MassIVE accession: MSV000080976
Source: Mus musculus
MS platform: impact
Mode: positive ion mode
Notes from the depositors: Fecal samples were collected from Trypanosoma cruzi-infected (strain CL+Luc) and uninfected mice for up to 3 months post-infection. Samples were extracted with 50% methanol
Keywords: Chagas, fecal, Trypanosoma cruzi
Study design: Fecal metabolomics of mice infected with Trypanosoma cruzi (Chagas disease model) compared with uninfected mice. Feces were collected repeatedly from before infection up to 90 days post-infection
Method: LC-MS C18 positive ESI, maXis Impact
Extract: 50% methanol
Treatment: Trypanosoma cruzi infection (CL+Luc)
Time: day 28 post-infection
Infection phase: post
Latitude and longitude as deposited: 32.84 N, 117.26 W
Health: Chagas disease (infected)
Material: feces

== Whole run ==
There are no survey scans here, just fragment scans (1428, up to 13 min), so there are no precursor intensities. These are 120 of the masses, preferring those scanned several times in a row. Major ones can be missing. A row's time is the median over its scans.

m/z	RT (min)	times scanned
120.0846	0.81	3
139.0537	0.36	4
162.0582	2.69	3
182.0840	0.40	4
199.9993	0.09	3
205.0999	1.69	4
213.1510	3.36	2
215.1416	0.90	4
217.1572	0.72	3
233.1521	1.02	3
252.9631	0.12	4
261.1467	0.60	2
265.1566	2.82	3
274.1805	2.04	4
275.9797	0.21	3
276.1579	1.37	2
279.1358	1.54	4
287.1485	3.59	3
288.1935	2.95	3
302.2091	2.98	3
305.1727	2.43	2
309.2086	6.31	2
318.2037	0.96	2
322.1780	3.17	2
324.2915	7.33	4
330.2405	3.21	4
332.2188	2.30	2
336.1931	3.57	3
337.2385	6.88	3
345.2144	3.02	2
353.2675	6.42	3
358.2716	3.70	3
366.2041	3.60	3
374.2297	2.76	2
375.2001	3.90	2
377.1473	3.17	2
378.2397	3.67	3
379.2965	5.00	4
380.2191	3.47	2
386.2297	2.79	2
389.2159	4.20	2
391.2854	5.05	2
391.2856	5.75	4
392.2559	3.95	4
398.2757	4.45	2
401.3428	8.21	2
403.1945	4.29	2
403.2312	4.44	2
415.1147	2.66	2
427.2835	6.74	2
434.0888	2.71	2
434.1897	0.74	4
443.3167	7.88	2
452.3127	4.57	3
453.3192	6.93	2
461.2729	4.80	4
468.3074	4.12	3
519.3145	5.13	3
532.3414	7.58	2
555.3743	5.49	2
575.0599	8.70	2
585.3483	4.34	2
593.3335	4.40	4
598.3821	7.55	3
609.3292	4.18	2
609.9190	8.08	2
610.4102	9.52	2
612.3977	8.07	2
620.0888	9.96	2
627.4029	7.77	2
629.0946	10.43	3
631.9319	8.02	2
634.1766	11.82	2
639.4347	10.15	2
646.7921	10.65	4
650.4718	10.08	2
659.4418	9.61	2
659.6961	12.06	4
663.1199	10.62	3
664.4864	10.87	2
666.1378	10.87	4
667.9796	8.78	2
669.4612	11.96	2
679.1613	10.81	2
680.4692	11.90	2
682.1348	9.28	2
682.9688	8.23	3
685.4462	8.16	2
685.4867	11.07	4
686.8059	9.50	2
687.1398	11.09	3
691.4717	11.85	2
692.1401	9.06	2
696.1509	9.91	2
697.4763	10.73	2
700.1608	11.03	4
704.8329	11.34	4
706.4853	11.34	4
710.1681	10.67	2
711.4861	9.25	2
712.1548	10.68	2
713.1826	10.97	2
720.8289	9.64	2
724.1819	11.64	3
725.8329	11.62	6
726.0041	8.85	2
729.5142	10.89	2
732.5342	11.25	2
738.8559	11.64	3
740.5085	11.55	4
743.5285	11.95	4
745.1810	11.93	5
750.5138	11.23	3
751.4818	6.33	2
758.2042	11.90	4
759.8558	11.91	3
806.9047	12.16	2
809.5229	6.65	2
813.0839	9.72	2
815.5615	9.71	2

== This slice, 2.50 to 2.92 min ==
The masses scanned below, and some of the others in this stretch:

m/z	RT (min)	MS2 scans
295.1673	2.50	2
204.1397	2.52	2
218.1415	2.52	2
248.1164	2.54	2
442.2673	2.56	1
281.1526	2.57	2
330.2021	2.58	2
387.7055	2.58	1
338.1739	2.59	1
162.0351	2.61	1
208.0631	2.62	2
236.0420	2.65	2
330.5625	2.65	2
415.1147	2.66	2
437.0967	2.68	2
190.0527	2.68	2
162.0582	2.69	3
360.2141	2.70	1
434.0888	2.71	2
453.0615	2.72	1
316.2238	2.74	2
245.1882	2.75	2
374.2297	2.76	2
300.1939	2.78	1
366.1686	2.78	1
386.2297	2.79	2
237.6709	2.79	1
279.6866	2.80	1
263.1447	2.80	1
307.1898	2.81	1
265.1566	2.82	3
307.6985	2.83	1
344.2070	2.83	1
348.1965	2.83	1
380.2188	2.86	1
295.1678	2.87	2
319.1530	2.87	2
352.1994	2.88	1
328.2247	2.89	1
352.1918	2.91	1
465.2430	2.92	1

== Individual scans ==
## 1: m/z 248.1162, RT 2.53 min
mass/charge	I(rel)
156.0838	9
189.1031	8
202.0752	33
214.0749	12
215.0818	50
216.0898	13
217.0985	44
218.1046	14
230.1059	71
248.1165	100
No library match. Tentative formulas, best first: C11H22NOS2+, score 0.36. Precursor loses H2O to 230.1059, C2H6O to 202.0752.

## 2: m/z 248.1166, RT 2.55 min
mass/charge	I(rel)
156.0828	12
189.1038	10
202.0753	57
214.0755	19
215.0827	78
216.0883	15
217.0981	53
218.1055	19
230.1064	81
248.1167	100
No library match. Formula: undetermined. Precursor loses H2O to 230.1064, C2H6O to 202.0753.

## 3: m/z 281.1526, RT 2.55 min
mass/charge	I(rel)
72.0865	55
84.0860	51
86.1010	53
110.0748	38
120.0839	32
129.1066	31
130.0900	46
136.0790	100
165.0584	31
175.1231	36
Best ion formula, uncertain: C14H21N2O4+. This scan alone may not settle the call. Some main peaks are unassigned, so the spectrum may be mixed.

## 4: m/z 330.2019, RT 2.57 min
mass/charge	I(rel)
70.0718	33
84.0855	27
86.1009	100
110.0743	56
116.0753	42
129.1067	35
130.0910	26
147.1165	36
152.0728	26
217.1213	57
Best ion formula, uncertain: C15H28N3O5+. This scan alone may not settle the call. Some main peaks are unassigned, so the spectrum may be mixed.

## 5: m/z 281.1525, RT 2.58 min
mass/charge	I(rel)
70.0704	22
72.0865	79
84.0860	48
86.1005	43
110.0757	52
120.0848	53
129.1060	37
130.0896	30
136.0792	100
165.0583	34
Best ion formula, uncertain: C14H21N2O4+. Some main peaks are unassigned, so the spectrum may be mixed.

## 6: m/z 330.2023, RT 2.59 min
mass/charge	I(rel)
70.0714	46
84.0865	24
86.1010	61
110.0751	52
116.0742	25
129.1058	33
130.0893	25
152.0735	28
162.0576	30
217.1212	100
Likely formula C15H27N3O5 ([M+H]+, ion C15H28N3O5+). Some main peaks are unassigned, so the spectrum may be mixed.

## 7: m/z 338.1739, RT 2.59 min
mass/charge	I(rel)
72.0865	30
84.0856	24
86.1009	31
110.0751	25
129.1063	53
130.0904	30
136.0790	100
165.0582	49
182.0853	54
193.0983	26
Best ion formula, uncertain: C16H24N3O5+. Some main peaks are unassigned, so the spectrum may be mixed.

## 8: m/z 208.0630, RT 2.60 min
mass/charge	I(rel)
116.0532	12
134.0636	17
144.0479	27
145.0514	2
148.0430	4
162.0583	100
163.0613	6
Best ion formula, uncertain: C7H14NO4S+. This scan alone may not settle the call.

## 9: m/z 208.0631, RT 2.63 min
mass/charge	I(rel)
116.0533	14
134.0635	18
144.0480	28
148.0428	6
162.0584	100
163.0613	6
Assigned product ions: 144.0480 C6H10NOS+, 134.0635 C5H12NOS+. Likely formula C7H13NO4S ([M+H]+, ion C7H14NO4S+).

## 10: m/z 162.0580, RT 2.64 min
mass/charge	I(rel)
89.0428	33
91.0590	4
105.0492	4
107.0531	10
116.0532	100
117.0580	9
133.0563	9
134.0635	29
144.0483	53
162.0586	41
Likely formula C6H11NO2S ([M+H]+, ion C6H12NO2S+). This scan alone may not settle the call.

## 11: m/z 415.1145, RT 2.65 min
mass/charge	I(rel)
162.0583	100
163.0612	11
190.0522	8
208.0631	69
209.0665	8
Ion formula C20H19N2O8+; adduct and structure open. Some main peaks are unassigned, so the spectrum may be mixed.

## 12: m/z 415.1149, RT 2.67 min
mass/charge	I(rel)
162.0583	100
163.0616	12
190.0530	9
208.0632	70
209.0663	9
Ion formula C20H19N2O8+; adduct and structure open. Some main peaks are unassigned, so the spectrum may be mixed.

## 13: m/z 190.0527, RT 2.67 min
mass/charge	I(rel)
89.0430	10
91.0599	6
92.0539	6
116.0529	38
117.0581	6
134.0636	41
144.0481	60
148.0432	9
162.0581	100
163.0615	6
Elutes with scan 9, and together they fit one molecule, C7H13NO4S, as [M+H]+ there and [M+H-H2O]+ here. Going by this scan only: Reads as metal adduct ion.

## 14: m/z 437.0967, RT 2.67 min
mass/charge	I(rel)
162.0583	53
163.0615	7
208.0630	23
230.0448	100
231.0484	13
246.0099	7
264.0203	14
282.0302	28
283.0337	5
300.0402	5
Best ion formula, uncertain: C20H18N2NaO8+.

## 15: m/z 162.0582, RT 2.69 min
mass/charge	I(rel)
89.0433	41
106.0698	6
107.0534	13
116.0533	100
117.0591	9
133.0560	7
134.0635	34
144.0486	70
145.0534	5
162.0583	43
Best ion formula, uncertain: C6H12NO2S+. This scan alone may not settle the call.

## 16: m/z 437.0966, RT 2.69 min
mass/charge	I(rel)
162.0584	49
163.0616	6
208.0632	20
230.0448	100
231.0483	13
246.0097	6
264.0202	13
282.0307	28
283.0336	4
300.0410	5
Assigned product ions: 230.0448 C10H9NNaO4+, 208.0632 C10H10NO4+. Best ion formula, uncertain: C20H18N2NaO8+.

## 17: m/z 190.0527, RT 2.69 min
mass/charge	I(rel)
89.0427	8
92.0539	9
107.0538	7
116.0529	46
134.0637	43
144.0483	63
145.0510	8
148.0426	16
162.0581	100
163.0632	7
Comes out with scan 9, and together they fit one molecule, C7H13NO4S, as [M+H]+ there and [M+H-H2O]+ here. Going by this scan only: Reads as metal adduct ion.

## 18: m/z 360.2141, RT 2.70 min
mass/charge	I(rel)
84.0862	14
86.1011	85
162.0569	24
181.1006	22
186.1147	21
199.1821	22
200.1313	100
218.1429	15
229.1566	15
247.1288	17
Assigned ions: 229.1566 C11H21N2O3+, 200.1313 C10H18NO3+, 199.1821 C11H23N2O+, 186.1147 C9H16NO3+, 162.0569 C9H8NO2+. Best ion formula, uncertain: C16H30N3O6+.
Chance of each structure for C16H29N3O6 [M+H]+:
- Ile-Ile-Asp, CCC(C)C(N)C(=O)NC(C(=O)NC(CC(=O)O)C(=O)O)C(C)CC (0.15)
- Leu-Leu-Asp, CC(C)CC(N)C(=O)NC(CC(C)C)C(=O)NC(CC(=O)O)C(=O)O (0.08)
- Leu-Ile-Asp, CCC(C)C(NC(=O)C(N)CC(C)C)C(=O)NC(CC(=O)O)C(=O)O (0.08)
- Ile-Leu-Asp, CCC(C)C(N)C(=O)NC(CC(C)C)C(=O)NC(CC(=O)O)C(=O)O (0.07)
- Ile-Asp-Ile, CCC(C)C(N)C(=O)NC(CC(=O)O)C(=O)NC(C(=O)O)C(C)CC (0.05)
- not listed (0.57)

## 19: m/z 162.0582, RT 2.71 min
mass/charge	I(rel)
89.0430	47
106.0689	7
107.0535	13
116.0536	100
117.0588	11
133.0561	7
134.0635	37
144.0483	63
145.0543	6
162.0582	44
Best ion formula, uncertain: C6H12NO2S+. This scan alone may not settle the call.

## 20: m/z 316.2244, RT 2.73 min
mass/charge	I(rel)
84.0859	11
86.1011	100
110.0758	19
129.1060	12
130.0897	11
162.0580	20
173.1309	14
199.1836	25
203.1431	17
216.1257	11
Best ion formula, uncertain: C15H30N3O4+. This scan alone may not settle the call. Some main peaks are unassigned, so the spectrum may be mixed.

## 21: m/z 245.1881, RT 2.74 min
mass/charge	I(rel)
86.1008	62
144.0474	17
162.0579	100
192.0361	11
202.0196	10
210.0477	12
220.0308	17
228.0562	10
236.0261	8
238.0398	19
Best ion formula, uncertain: C12H25N2O3+. This scan alone may not settle the call. Some main peaks are unassigned, so the spectrum may be mixed.

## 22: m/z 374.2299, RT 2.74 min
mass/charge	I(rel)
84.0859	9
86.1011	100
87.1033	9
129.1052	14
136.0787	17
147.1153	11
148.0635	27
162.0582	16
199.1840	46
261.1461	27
Best ion formula, uncertain: C17H32N3O6+. This scan alone may not settle the call. Some main peaks are unassigned, so the spectrum may be mixed.

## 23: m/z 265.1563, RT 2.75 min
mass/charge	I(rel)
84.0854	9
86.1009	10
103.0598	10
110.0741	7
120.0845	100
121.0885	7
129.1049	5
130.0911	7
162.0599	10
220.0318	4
Likely formula C14H20N2O3 ([M+H]+, ion C14H21N2O3+). Some main peaks are unassigned, so the spectrum may be mixed.

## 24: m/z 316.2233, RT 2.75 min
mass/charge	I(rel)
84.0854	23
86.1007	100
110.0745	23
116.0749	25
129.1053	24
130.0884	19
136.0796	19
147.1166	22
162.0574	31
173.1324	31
Best ion formula, uncertain: C15H30N3O4+. This scan alone may not settle the call. Some main peaks are unassigned, so the spectrum may be mixed.

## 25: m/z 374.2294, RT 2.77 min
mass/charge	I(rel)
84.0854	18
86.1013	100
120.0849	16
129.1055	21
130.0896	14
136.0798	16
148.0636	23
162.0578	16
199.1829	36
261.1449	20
Best ion formula, uncertain: C17H32N3O6+. This scan alone may not settle the call. Some main peaks are unassigned, so the spectrum may be mixed.

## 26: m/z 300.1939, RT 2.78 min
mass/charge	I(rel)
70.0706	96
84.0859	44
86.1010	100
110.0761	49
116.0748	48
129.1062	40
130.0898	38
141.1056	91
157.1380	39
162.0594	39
Best ion formula, uncertain: C14H26N3O4+. This scan alone may not settle the call. Some main peaks are unassigned, so the spectrum may be mixed.

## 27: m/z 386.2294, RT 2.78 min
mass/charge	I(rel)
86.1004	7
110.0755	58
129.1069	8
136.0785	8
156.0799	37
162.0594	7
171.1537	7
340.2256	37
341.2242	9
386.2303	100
Best ion formula, uncertain: C18H32N3O6+. This scan alone may not settle the call.

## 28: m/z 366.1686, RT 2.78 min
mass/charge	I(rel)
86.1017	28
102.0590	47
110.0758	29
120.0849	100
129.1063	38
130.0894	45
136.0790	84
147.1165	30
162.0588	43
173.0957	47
Best ion formula, uncertain: C17H24N3O6+. This scan alone may not settle the call. Some main peaks are unassigned, so the spectrum may be mixed.

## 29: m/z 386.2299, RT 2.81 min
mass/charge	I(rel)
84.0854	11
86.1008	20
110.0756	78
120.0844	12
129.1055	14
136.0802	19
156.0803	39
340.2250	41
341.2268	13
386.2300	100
Best ion formula, uncertain: C18H32N3O6+. This scan alone may not settle the call.

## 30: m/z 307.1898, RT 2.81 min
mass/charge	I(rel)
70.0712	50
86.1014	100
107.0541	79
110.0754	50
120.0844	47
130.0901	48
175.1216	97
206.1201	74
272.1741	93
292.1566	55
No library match. Formula: undetermined.

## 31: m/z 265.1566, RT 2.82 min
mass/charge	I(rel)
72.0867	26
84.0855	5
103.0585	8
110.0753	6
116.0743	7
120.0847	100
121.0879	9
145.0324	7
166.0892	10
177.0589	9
Likely formula C14H20N2O3 ([M+H]+, ion C14H21N2O3+). Some main peaks are unassigned, so the spectrum may be mixed.

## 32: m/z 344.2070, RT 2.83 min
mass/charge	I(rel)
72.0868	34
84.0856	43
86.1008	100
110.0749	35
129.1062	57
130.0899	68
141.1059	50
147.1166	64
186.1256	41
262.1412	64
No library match. Formula: undetermined.

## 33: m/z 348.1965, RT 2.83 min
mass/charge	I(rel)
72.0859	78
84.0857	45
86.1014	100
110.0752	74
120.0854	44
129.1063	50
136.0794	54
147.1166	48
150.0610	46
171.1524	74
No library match. Formula: undetermined.

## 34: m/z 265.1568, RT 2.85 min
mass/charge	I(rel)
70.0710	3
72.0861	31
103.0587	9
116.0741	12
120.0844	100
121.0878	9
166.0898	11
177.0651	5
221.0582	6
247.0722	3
Likely formula C14H20N2O3 ([M+H]+, ion C14H21N2O3+). Some main peaks are unassigned, so the spectrum may be mixed.

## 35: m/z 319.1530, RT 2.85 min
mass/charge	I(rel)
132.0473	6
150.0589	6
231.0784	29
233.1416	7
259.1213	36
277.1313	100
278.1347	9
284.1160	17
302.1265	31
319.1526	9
Best ion formula, uncertain: C14H19N6O3+. This scan alone may not settle the call.

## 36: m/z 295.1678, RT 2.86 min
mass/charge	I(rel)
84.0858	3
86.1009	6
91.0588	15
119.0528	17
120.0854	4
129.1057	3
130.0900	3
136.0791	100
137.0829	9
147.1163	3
Best ion formula, uncertain: C15H23N2O4+. This scan alone may not settle the call. Some main peaks are unassigned, so the spectrum may be mixed.

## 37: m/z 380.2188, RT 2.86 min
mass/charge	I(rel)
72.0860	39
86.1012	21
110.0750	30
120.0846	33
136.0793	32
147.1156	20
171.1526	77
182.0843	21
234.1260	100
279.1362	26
Best ion formula, uncertain: C19H30N3O5+. This scan alone may not settle the call. Some main peaks are unassigned, so the spectrum may be mixed.

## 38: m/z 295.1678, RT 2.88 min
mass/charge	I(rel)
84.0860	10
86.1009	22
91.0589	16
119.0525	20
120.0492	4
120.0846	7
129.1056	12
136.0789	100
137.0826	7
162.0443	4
Best ion formula, uncertain: C15H23N2O4+. This scan alone may not settle the call. Some main peaks are unassigned, so the spectrum may be mixed.

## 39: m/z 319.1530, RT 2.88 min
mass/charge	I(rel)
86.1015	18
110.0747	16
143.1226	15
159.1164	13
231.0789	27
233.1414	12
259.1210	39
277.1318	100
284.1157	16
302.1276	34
Best ion formula, uncertain: C14H19N6O3+. This scan alone may not settle the call.

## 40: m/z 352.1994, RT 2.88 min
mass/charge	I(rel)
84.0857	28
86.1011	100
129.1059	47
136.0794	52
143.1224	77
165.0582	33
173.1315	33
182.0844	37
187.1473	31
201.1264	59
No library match. Formula: undetermined.

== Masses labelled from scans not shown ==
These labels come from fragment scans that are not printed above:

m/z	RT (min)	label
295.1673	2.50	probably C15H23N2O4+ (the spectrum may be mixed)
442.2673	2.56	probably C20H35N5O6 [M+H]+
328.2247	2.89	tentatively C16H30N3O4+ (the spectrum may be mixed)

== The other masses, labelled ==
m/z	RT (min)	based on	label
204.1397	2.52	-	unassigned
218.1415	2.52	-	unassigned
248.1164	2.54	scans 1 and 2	unassigned
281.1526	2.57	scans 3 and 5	tentatively C14H21N2O4+ (the spectrum may be mixed)
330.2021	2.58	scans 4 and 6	probably C15H27N3O5 [M+H]+ (the spectrum may be mixed)
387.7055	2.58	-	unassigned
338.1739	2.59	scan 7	tentatively C16H24N3O5+ (the spectrum may be mixed)
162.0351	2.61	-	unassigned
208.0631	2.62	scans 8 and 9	probably C7H13NO4S [M+H]+
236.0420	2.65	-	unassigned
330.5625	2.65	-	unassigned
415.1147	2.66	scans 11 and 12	probably C20H19N2O8+ (the spectrum may be mixed)
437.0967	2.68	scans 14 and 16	tentatively C20H18N2NaO8+
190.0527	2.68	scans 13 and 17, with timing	probably [M+H-H2O]+ of the molecule that gives 208.0631 (C7H13NO4S)
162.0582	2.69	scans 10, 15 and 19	probably C6H11NO2S [M+H]+
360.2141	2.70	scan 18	tentatively C16H30N3O6+
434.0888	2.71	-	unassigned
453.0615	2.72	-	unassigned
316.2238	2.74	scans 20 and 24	tentatively C15H30N3O4+ (the spectrum may be mixed)
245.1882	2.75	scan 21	tentatively C12H25N2O3+ (the spectrum may be mixed)
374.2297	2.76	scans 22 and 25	tentatively C17H32N3O6+ (the spectrum may be mixed)
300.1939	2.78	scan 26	tentatively C14H26N3O4+ (the spectrum may be mixed)
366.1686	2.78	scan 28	tentatively C17H24N3O6+ (the spectrum may be mixed)
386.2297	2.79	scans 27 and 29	tentatively C18H32N3O6+
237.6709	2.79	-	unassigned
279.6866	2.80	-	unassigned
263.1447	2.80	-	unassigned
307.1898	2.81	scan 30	unassigned
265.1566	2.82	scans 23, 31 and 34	probably C14H20N2O3 [M+H]+ (the spectrum may be mixed)
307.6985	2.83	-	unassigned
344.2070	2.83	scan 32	unassigned
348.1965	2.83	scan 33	unassigned
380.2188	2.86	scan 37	tentatively C19H30N3O5+ (the spectrum may be mixed)
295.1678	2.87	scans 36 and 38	tentatively C15H23N2O4+ (the spectrum may be mixed)
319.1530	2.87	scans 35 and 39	tentatively C14H19N6O3+
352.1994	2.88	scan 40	unassigned
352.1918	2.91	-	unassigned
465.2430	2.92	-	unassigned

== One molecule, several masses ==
- At 2.62 min, 2 masses probably come from one molecule, C7H13NO4S: 208.0631 [M+H]+ and 190.0527 [M+H-H2O]+.